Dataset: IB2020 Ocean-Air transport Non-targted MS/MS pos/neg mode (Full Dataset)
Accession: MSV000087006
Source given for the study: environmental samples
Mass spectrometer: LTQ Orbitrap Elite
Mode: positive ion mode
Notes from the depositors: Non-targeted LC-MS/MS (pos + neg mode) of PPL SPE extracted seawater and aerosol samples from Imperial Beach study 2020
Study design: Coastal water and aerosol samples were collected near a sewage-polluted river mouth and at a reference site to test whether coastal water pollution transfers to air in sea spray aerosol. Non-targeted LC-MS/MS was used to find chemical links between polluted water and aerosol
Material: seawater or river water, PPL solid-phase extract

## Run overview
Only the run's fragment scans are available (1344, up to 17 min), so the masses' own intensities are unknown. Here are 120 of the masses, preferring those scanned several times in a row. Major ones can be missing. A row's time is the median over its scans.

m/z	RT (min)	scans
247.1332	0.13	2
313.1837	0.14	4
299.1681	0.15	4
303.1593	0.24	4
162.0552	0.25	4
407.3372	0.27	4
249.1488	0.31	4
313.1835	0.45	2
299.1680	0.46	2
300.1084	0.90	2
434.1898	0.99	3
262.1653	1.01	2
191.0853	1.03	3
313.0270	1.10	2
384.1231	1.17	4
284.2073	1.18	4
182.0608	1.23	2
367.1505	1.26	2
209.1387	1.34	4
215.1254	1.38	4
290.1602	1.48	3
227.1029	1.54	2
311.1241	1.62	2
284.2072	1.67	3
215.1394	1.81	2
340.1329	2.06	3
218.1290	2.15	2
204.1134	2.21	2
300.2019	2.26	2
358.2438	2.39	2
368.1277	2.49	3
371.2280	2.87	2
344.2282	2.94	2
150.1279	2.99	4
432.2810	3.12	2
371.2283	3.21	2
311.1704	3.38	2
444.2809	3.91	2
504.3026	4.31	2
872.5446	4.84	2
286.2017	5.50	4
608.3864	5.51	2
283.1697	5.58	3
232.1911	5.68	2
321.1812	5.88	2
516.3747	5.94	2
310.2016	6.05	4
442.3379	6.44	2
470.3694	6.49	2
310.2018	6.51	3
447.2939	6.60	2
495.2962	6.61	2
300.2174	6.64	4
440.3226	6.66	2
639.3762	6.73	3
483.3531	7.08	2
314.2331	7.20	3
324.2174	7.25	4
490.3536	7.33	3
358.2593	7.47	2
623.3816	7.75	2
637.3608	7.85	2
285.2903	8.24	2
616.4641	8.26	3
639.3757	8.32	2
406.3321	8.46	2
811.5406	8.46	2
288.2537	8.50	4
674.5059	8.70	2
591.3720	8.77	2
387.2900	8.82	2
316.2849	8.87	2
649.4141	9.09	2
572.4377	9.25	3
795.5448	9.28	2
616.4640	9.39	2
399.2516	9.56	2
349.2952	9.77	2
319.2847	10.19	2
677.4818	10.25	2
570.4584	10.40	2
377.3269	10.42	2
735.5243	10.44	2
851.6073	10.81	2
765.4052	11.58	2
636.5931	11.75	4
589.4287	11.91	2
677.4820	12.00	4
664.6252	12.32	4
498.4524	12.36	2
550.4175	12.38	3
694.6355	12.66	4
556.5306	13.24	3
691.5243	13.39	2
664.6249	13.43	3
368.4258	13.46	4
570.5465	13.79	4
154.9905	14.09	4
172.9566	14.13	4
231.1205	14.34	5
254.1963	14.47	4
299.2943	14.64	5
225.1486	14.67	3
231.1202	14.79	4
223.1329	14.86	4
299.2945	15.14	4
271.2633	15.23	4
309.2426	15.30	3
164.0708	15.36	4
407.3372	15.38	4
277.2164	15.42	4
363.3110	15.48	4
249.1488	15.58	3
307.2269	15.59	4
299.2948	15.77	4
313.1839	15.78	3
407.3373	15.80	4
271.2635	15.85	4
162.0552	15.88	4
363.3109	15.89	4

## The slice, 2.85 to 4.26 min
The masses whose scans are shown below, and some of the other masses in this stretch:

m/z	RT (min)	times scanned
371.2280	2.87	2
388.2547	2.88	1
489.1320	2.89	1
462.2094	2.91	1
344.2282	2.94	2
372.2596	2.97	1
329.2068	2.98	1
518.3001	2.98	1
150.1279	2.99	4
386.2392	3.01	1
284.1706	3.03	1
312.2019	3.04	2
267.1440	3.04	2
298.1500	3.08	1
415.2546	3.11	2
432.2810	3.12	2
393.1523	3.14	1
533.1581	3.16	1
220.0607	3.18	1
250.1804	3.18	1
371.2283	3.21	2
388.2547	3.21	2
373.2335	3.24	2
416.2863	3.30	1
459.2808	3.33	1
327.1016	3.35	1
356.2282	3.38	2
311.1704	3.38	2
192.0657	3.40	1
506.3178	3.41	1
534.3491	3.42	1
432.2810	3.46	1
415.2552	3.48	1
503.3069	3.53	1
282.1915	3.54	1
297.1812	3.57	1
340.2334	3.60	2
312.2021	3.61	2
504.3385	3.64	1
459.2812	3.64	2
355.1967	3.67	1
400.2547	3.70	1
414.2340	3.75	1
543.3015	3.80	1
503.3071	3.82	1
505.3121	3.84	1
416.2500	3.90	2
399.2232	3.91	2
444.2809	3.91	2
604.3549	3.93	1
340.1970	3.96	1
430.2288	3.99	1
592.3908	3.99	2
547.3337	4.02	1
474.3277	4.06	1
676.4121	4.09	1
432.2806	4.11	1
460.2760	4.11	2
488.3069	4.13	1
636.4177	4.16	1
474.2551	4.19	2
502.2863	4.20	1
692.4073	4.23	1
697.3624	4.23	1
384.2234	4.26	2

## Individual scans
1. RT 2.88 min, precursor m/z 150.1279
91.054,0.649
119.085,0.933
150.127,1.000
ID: Composition C10H16N+; not identified further. Estimated probability 1.00. Likely class: Benzene and substituted derivatives.
Peak assignments:
- 91.054: C7H7+ (C3H9N lost)
- 119.085: C9H11+ (CH5N lost)
- 150.127: precursor

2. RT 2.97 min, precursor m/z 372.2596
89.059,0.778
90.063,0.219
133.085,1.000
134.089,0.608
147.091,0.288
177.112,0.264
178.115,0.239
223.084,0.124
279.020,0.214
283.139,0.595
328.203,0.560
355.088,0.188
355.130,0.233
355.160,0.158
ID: Tentatively CCOCCOCCOCCOCCOCCOCCOCCO (C16H34O8, [M+NH4]+). Much of the strong signal is not assigned to this ion.

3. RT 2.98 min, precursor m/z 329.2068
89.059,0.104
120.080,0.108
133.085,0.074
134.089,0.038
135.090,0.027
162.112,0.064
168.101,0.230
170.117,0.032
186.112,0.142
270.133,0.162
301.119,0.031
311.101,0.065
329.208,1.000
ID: By mass alone: 170.117 C9H16NO2+, 168.101 C9H14NO2+, 162.112 C7H16NO3+, 133.085 C6H13O3+, 120.080 C8H10N+, 89.059 C4H9O2+. Possible markers: 133.085 (polyethylene glycol unit), 120.080 (phenylalanine immonium), 89.059 (polyethylene glycol unit). Ranked ion formulas (unconfirmed): C16H29N2O5+, score 0.38. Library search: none.

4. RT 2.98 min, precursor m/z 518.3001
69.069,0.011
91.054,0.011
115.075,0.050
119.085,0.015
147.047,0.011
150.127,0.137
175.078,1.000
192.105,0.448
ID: By mass alone: 150.127 C10H16N+, 115.075 C6H11O2+. No confident formula. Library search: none.

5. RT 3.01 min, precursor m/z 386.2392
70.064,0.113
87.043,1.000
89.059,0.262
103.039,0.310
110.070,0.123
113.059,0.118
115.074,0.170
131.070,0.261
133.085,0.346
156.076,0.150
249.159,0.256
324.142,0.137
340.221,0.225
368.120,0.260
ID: Ion C16H36NO9+, likely [M+NH4]+ of C16H32O9; structure open. This scan alone may not settle the call. Estimated probability 0.87.
Peak assignments:
- 87.043: C4H7O2+
- 89.059: C4H9O2+
- 103.039: C4H7O3+
- 113.059: C6H9O2+
- 115.074: C6H11O2+
- 131.070: C6H11O3+
- 133.085: C6H13O3+
Structure candidates for C16H32O9 [M+NH4]+, most likely first:
- CCOC(=O)COCCOCCOCCOCCOCCOCCO, p=0.12
- none of these, p=0.88

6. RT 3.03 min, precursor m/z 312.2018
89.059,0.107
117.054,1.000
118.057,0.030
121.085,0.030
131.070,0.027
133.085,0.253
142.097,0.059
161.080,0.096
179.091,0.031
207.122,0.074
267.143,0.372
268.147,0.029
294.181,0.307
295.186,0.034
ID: Ion C13H30NO7+, likely [M+NH4]+ of C13H26O7; structure open. Estimated probability 0.90.
Peak assignments:
- 89.059: C4H9O2+
- 117.054: C5H9O3+
- 133.085: C6H13O3+
- 161.080: C7H13O4+
- 207.122: C9H19O5+
- 267.143: C11H23O7+ (C2H7N lost)
Structure candidates for C13H26O7 [M+NH4]+, most likely first:
- CCOCCOCCOCCOCCOCC(=O)OC, p=0.08
- CCOC(=O)CCOCCOCCOCCOCCO, p=0.07
- none of these, p=0.85

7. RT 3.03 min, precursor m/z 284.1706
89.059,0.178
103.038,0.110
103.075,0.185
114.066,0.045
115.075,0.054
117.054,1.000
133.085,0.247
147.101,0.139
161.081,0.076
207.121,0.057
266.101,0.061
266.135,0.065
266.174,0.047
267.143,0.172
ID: Tentatively COC(=O)COCCOCCOCCOCCO (C11H22O7, [M+NH4]+). Estimated probability 0.65.
Peak assignments:
- 89.059: C4H9O2+
- 103.038: C4H7O3+
- 103.075: C5H11O2+
- 115.075: C6H11O2+
- 117.054: C5H9O3+
- 133.085: C6H13O3+
- 147.101: C7H15O3+
- 207.121: C9H19O5+ (C2H7NO2 lost)
- 267.143: C11H23O7+ (NH3 lost)
Structure candidates for C11H22O7 [M+NH4]+, most likely first:
- COC(=O)COCCOCCOCCOCCO, p=0.65
- none of these, p=0.35

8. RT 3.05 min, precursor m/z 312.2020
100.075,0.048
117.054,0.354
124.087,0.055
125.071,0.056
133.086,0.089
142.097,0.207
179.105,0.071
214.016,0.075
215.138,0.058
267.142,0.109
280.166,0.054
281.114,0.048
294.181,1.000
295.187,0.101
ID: Losses from the precursor: C2H7N to 267.142. By mass alone: 142.097 C6H12N3O+, 133.086 C6H13O3+, 125.071 C6H9N2O+, 124.087 C6H10N3+. No confident formula. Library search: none.

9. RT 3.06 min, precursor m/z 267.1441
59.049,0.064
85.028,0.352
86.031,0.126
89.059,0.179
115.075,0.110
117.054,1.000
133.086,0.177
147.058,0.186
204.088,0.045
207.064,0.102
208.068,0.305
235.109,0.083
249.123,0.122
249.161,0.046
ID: Elutes with scan 7, and together they fit one molecule, C11H22O7, as [M+NH4]+ there and [M+H]+ here. Going by this scan only: By mass alone: 133.086 C6H13O3+, 117.054 C5H9O3+, 115.075 C6H11O2+, 89.059 C4H9O2+, 59.049 C3H7O+. Possible markers: 133.086 (polyethylene glycol unit), 89.059 (polyethylene glycol unit). No confident formula. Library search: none.

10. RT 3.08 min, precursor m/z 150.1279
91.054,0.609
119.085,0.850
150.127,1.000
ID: Composition C10H16N+; not identified further. Estimated probability 1.00. Likely class: Benzene and substituted derivatives.
Peak assignments:
- 91.054: C7H7+ (C3H9N lost)
- 119.085: C9H11+ (CH5N lost)
- 150.127: precursor

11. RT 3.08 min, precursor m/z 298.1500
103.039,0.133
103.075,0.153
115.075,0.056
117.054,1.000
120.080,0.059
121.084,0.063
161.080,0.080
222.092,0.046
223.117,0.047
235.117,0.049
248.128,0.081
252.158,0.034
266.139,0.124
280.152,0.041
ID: Tentatively COC(=O)COCCOCCOCCOCC(=O)O (C11H20O8, [M+NH4]+). Estimated probability 0.53. Likely class: Carboxylic acids and derivatives.
Peak assignments:
- 103.039: C4H7O3+
- 103.075: C5H11O2+
- 115.075: C6H11O2+
- 117.054: C5H9O3+
- 161.080: C7H13O4+
- 223.117: C9H19O6+ (C2H5NO2 lost)
- 235.117: C10H19O6+ (CH5NO2 lost)
Structure candidates for C11H20O8 [M+NH4]+, most likely first:
- COC(=O)COCCOCCOCCOCC(=O)O, p=0.53
- none of these, p=0.47

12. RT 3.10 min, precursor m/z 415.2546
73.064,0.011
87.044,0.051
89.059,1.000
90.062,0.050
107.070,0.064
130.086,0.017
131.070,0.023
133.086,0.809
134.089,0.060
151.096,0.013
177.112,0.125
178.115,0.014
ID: Tentative: Nonaethylene glycol (C18H38O10, [M+H]+), OCCOCCOCCOCCOCCOCCOCCOCCOCCO, or a close isomer.
Peak assignments:
- 87.044: C4H7O2+
- 89.059: C4H9O2+
- 107.070: C4H11O3+
- 131.070: C6H11O3+
- 133.086: C6H13O3+
- 177.112: C8H17O4+

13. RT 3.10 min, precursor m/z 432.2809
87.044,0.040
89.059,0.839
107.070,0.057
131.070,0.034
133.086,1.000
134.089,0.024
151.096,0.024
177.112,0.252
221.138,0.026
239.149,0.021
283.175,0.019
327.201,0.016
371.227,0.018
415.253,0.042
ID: Appears at about the same time as scan 12, and together they fit one molecule, C18H38O10, as [M+H]+ there and [M+NH4]+ here. [M+NH4]+ of C18H38O10, probably Nonaethylene glycol, OCCOCCOCCOCCOCCOCCOCCOCCOCCO. Estimated probability 0.88. Likely class: Organooxygen compounds.
Peak assignments:
- 87.044: C4H7O2+
- 89.059: C4H9O2+ (*CCOCCO)
- 107.070: C4H11O3+ (*OCCOCCO)
- 133.086: C6H13O3+ (*CCOCCOCCO)
- 177.112: C8H17O4+ (*CCOCCOCCOCCO)
- 415.253: C18H39O10+ (NH3 lost)
Structure candidates for C18H38O10 [M+NH4]+, most likely first:
- Nonaethylene glycol, OCCOCCOCCOCCOCCOCCOCCOCCOCCO, p=0.88
- none of these, p=0.12

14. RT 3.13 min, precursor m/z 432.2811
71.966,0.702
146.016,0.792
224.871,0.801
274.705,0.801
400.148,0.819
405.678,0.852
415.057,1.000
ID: Appears at about the same time as scan 12, and the two masses fit one molecule, C18H38O10, as [M+H]+ there and [M+NH4]+ here. That would make the ion C18H42NO10+.

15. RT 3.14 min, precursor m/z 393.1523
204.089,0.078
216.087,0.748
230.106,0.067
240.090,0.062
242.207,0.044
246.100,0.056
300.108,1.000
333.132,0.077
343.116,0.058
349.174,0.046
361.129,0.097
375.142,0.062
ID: Tentatively COC(=O)NC(C(=O)OC)C(O)Cc1c(C)nc2n(C)c3nc[nH]c3c(=O)n12 (C16H20N6O6, [M+H]+). Estimated probability 0.66.
Peak assignments:
- 216.087: C10H10N5O+
- 300.108: C14H14N5O3+ (C2H7NO3 lost)
Structure candidates for C16H20N6O6 [M+H]+, most likely first:
- COC(=O)NC(C(=O)OC)C(O)Cc1c(C)nc2n(C)c3nc[nH]c3c(=O)n12, p=0.66
- COC(=O)NC(CC(O)c1c(C)nc2n(C)c3nc[nH]c3c(=O)n12)C(=O)OC (in silico), p=0.03
- none of these, p=0.31

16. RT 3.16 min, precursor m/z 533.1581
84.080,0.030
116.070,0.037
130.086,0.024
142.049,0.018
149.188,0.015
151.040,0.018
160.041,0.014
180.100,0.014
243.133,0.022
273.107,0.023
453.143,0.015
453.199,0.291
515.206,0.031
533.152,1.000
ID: Losses from the precursor: SO3 to 453.199. By mass alone: 142.049 C6H8NO3+, 130.086 C6H12NO2+, 84.080 C5H10N+. No confident formula. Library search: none.

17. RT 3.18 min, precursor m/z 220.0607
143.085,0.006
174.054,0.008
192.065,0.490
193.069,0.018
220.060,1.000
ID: Tentatively 4-hydroxy-8-methoxyquinoline-2-carboxylic acid, COc1cccc2c(O)cc(C(=O)O)nc12 (C11H9NO4, [M+H]+). Estimated probability 0.55.
Peak assignments:
- 192.065: C10H10NO3+ (CO lost)
- 220.060: precursor
Structure candidates for C11H9NO4 [M+H]+, most likely first:
- 4-hydroxy-8-methoxyquinoline-2-carboxylic acid, COc1cccc2c(O)cc(C(=O)O)nc12, p=0.55
- none of these, p=0.45

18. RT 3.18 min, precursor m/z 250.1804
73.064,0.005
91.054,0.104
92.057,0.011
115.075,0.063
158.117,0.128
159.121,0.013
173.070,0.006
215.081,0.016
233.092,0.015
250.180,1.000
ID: Ion C15H24NO2+, likely [M]+ of C15H24NO2; structure open. Estimated probability 0.73.
Peak assignments:
- 91.054: C7H7+
- 115.075: C6H11O2+
- 158.117: C8H16NO2+ (C7H8 lost)
- 250.180: precursor
Structure candidates for C15H24NO2 [M]+, most likely first:
- COC(=O)CCCC[N+](C)(C)Cc1ccccc1 (in silico), p=0.08
- C[N+](C)(CCCCCC(=O)O)Cc1ccccc1 (in silico), p=0.03
- benzyl-dimethyl-(3-propanoyloxypropyl)azanium, CCC(=O)OCCC[N+](C)(C)Cc1ccccc1, p=0.03
- none of these, p=0.86

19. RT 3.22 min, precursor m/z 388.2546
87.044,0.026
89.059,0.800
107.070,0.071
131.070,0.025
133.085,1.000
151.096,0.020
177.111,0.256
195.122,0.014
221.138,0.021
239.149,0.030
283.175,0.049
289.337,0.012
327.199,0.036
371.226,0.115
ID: [M+NH4]+ of C16H34O9, probably Octaethylene glycol, OCCOCCOCCOCCOCCOCCOCCOCCO. Estimated probability 0.89.
Peak assignments:
- 89.059: C4H9O2+ (*CCOCCO)
- 107.070: C4H11O3+ (*OCCOCCO)
- 133.085: C6H13O3+ (*CCOCCOCCO)
- 177.111: C8H17O4+ (*CCOCCOCCOCCO)
- 371.226: C16H35O9+ (NH3 lost)
Structure candidates for C16H34O9 [M+NH4]+, most likely first:
- Octaethylene glycol, OCCOCCOCCOCCOCCOCCOCCOCCO, p=0.89
- none of these, p=0.11

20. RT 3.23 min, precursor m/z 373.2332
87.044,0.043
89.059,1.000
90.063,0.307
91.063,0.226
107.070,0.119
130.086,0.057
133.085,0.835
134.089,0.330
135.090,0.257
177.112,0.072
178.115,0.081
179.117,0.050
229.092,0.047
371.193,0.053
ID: By mass alone: 133.085 C6H13O3+, 130.086 C6H12NO2+, 107.070 C4H11O3+, 89.059 C4H9O2+. Possible markers: 133.085 (polyethylene glycol unit), 89.059 (polyethylene glycol unit). No confident formula. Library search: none.

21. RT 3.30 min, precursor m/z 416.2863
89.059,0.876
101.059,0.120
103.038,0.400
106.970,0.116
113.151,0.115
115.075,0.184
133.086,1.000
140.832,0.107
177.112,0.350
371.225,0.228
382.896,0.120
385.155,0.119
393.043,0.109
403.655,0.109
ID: Ion C18H42NO9+, likely [M+NH4]+ of C18H38O9; structure open. Estimated probability 0.79. Likely class: Organooxygen compounds.
Peak assignments:
- 89.059: C4H9O2+
- 101.059: C5H9O2+
- 103.038: C4H7O3+
- 115.075: C6H11O2+
- 133.086: C6H13O3+
- 177.112: C8H17O4+
Structure candidates for C18H38O9 [M+NH4]+, most likely first:
- 3,6,9,12,15,18,21,24-octaoxahexacosan-1-ol, CCOCCOCCOCCOCCOCCOCCOCCOCCO, p=0.41
- none of these, p=0.59

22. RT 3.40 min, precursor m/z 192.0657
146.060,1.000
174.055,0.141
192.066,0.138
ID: Tentatively (2-oxo-2,3-dihydro-1H-indol-3-yl)acetic acid, O=C(O)CC1C(O)=Nc2ccccc21 (C10H9NO3, [M+H]+). Estimated probability 0.52.
Peak assignments:
- 146.060: C9H8NO+ (CH2O2 lost)
- 174.055: C10H8NO2+ (H2O lost)
- 192.066: precursor
Structure candidates for C10H9NO3 [M+H]+, most likely first:
- (2-oxo-2,3-dihydro-1H-indol-3-yl)acetic acid, O=C(O)CC1C(O)=Nc2ccccc21, p=0.52
- 5-hydroxyindole-3-acetic acid, O=C(O)Cc1c[nH]c2ccc(O)cc12, p=0.03
- none of these, p=0.45

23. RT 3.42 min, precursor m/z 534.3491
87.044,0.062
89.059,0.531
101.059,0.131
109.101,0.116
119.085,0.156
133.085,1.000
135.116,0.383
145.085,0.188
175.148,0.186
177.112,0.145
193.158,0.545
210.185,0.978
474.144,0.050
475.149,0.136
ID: Composition C23H52NO12+; not identified further. This scan alone may not settle the call. Estimated probability 0.93.
Peak assignments:
- 87.044: C4H7O2+
- 89.059: C4H9O2+
- 101.059: C5H9O2+
- 109.101: C8H13+
- 119.085: C9H11+
- 133.085: C6H13O3+
- 135.116: C10H15+
- 145.085: C7H13O3+
- 175.148: C13H19+
- 177.112: C8H17O4+
- 193.158: C13H21O+
- 210.185: C13H24NO+

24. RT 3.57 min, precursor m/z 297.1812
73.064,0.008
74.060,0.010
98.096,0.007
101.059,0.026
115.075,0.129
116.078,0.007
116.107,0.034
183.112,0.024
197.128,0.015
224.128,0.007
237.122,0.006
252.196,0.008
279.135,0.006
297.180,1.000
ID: Ion C15H25N2O4+, likely [M+H]+ of C15H24N2O4; structure open. Estimated probability 0.70.
Peak assignments:
- 73.064: C4H9O+
- 74.060: C3H8NO+
- 98.096: C6H12N+
- 101.059: C5H9O2+
- 115.075: C6H11O2+
- 116.107: C6H14NO+
- 183.112: C9H15N2O2+
- 197.128: C10H17N2O2+
- 224.128: C12H18NO3+ (C3H7NO lost)
- 237.122: C12H17N2O3+ (C3H8O lost)
- 297.180: precursor

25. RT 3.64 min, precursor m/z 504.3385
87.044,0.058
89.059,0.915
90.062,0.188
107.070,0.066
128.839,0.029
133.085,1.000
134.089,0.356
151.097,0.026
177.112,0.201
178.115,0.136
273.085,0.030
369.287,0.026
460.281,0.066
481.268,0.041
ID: Ion C22H50NO11+, likely [M+NH4]+ of C22H46O11; structure open. Estimated probability 0.97.
Peak assignments:
- 87.044: C4H7O2+
- 89.059: C4H9O2+
- 107.070: C4H11O3+
- 133.085: C6H13O3+
- 177.112: C8H17O4+
Structure candidates for C22H46O11 [M+NH4]+, most likely first:
- CCOCCOCCOCCOCCOCCOCCOCCOCCOCCOCCO, p=0.51
- OCCOCCOCCOCCOCCCCOCCOCCOCCOCCOCCO, p=0.09
- none of these, p=0.40

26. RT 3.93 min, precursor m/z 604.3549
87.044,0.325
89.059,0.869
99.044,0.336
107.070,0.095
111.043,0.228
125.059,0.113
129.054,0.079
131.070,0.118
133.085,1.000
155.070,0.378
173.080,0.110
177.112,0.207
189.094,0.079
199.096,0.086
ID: Ion C26H54NO14+, likely [M+NH4]+ of C26H50O14; structure open. Estimated probability 0.96.
Peak assignments:
- 87.044: C4H7O2+
- 89.059: C4H9O2+
- 99.044: C5H7O2+
- 107.070: C4H11O3+
- 111.043: C6H7O2+
- 125.059: C7H9O2+
- 129.054: C6H9O3+
- 131.070: C6H11O3+
- 133.085: C6H13O3+
- 155.070: C8H11O3+
- 173.080: C8H13O4+
- 177.112: C8H17O4+
- 199.096: C10H15O4+

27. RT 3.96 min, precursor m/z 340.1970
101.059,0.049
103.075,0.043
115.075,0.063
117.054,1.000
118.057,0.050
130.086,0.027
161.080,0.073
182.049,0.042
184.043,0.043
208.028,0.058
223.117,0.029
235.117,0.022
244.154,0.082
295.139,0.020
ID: Ion C14H30NO8+, likely [M+NH4]+ of C14H26O8; structure open. Estimated probability 0.95.
Peak assignments:
- 101.059: C5H9O2+
- 103.075: C5H11O2+
- 115.075: C6H11O2+
- 117.054: C5H9O3+
- 161.080: C7H13O4+
- 244.154: C12H22NO4+
Structure candidates for C14H26O8 [M+NH4]+, most likely first:
- CCOC(=O)CCOCCOCCOCCOCCC(=O)O, p=0.20
- CCOC(=O)CCOCCOCCOCCOCC(=O)OC, p=0.13
- none of these, p=0.67

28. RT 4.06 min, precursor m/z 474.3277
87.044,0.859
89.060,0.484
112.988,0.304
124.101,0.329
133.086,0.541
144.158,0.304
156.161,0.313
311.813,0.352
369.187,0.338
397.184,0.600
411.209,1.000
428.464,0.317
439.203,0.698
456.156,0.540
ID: Composition C21H48NO10+; not identified further. This scan alone may not settle the call.

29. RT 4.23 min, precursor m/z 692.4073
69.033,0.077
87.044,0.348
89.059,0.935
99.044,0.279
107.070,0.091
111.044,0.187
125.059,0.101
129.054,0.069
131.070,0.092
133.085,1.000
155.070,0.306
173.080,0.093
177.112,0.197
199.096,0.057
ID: Ion C30H62NO16+, likely [M+NH4]+ of C30H58O16; structure open. Estimated probability 0.98.
Peak assignments:
- 69.033: C4H5O+
- 87.044: C4H7O2+
- 89.059: C4H9O2+
- 99.044: C5H7O2+
- 107.070: C4H11O3+
- 111.044: C6H7O2+
- 125.059: C7H9O2+
- 129.054: C6H9O3+
- 131.070: C6H11O3+
- 133.085: C6H13O3+
- 155.070: C8H11O3+
- 173.080: C8H13O4+
- 177.112: C8H17O4+
- 199.096: C10H15O4+

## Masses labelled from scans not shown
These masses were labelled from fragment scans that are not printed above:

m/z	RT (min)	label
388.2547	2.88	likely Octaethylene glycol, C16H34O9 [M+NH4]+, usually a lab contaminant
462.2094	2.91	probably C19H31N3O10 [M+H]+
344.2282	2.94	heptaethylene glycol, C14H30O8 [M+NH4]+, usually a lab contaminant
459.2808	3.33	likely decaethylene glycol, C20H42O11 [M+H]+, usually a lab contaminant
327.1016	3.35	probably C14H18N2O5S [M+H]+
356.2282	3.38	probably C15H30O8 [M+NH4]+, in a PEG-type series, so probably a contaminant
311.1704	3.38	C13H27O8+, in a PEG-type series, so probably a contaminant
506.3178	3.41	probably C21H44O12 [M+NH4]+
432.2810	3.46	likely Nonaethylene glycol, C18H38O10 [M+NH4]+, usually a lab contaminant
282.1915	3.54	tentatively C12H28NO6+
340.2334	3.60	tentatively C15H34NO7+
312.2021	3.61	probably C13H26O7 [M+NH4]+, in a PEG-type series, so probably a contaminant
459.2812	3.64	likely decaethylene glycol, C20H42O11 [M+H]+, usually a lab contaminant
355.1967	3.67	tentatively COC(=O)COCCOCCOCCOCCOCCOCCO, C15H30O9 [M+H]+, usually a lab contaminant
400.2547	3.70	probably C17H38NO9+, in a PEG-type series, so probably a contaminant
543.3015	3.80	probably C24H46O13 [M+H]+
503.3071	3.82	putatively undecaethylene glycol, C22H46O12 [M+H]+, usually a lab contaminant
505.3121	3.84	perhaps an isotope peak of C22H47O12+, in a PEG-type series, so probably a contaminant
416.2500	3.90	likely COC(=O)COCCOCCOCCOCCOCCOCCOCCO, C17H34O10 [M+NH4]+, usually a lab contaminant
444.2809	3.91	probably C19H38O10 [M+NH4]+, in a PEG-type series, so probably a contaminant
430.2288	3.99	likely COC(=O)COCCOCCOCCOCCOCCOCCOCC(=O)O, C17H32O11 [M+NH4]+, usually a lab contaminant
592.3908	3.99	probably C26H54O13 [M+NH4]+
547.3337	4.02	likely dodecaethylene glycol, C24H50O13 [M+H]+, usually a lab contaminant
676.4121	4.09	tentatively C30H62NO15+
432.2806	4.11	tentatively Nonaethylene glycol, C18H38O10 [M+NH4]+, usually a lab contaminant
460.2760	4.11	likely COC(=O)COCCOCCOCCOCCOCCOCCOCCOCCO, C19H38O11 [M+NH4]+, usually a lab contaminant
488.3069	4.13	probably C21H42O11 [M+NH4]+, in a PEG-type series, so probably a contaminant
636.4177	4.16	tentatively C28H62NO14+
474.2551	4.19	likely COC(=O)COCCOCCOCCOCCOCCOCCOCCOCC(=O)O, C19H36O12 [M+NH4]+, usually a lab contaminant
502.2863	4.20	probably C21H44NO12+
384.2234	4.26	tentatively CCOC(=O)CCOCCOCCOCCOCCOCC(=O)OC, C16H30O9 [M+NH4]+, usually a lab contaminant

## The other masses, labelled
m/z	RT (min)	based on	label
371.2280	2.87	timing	probably [M+H]+ of the molecule that gives 388.2547 (likely Octaethylene glycol), usually a lab contaminant
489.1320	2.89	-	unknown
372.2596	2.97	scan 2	tentatively CCOCCOCCOCCOCCOCCOCCOCCO, C16H34O8 [M+NH4]+ (the spectrum may be mixed), usually a lab contaminant
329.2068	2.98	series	probably a PEG-type polymer or detergent, in a series 44.026 Da apart in neutral mass
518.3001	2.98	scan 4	unknown
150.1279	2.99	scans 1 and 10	C10H16N+
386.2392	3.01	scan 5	probably C16H32O9 [M+NH4]+
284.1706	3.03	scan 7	tentatively COC(=O)COCCOCCOCCOCCO, C11H22O7 [M+NH4]+, usually a lab contaminant
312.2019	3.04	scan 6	probably C13H26O7 [M+NH4]+, in a PEG-type series, so probably a contaminant
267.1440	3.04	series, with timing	probably [M+H]+ of the molecule that gives 284.1706 (tentatively COC(=O)COCCOCCOCCOCCO), usually a lab contaminant
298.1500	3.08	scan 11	tentatively COC(=O)COCCOCCOCCOCC(=O)O, C11H20O8 [M+NH4]+, usually a lab contaminant
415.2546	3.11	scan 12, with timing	probably [M+H]+ of the molecule that gives 432.2810 (likely Nonaethylene glycol), usually a lab contaminant
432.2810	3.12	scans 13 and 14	likely Nonaethylene glycol, C18H38O10 [M+NH4]+, usually a lab contaminant
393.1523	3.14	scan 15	tentatively COC(=O)NC(C(=O)OC)C(O)Cc1c(C)nc2n(C)c3nc[nH]c3c(=O)n12, C16H20N6O6 [M+H]+
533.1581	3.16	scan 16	unknown
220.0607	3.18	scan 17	tentatively 4-hydroxy-8-methoxyquinoline-2-carboxylic acid, C11H9NO4 [M+H]+
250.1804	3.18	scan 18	probably C15H24NO2 [M]+
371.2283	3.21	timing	probably [M+H]+ of the molecule that gives 388.2547 (likely Octaethylene glycol), usually a lab contaminant
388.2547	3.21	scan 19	likely Octaethylene glycol, C16H34O9 [M+NH4]+, usually a lab contaminant
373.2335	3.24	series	probably a PEG-type polymer or detergent, in a series 44.026 Da apart in neutral mass
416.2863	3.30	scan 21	probably C18H38O9 [M+NH4]+
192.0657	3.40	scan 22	tentatively (2-oxo-2,3-dihydro-1H-indol-3-yl)acetic acid, C10H9NO3 [M+H]+
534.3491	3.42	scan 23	probably C23H52NO12+
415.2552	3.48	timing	probably [M+H]+ of the molecule that gives 432.2810 (likely Nonaethylene glycol), usually a lab contaminant
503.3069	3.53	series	probably a PEG-type polymer or detergent, in a series 44.026 Da apart in neutral mass
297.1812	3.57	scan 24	probably C15H24N2O4 [M+H]+
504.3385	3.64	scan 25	probably C22H46O11 [M+NH4]+
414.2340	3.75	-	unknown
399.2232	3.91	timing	probably [M+H]+ of the molecule that gives 416.2500 (likely COC(=O)COCCOCCOCCOCCOCCOCCOCCO), usually a lab contaminant
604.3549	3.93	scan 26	probably C26H50O14 [M+NH4]+
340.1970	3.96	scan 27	probably C14H26O8 [M+NH4]+
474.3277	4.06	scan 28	probably C21H48NO10+
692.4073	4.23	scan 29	probably C30H58O16 [M+NH4]+
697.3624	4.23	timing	probably [M+Na]+ of the molecule that gives 692.4073 (C30H58O16)

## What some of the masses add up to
- At 2.88 min, 2 masses probably come from one molecule, likely Octaethylene glycol (C16H34O9), usually a lab contaminant: 388.2547 [M+NH4]+ and 371.2280 [M+H]+.
- At 3.03 min, 2 masses probably come from one molecule, tentatively COC(=O)COCCOCCOCCOCCO (C11H22O7), usually a lab contaminant: 284.1706 [M+NH4]+ and 267.1440 [M+H]+.
- At 3.12 min, 2 masses probably come from one molecule, likely Nonaethylene glycol (C18H38O10), usually a lab contaminant: 432.2810 [M+NH4]+ and 415.2546 [M+H]+.
- At 3.21 min, 2 masses probably come from one molecule, likely Octaethylene glycol (C16H34O9), usually a lab contaminant: 388.2547 [M+NH4]+ and 371.2283 [M+H]+.
- At 3.46 min, 2 masses probably come from one molecule, likely Nonaethylene glycol (C18H38O10), usually a lab contaminant: 432.2810 [M+NH4]+ and 415.2552 [M+H]+.
- At 3.90 min, 2 masses probably come from one molecule, likely COC(=O)COCCOCCOCCOCCOCCOCCOCCO (C17H34O10), usually a lab contaminant: 416.2500 [M+NH4]+ and 399.2232 [M+H]+.
- At 4.23 min, 2 masses probably come from one molecule, C30H58O16: 692.4073 [M+NH4]+ and 697.3624 [M+Na]+.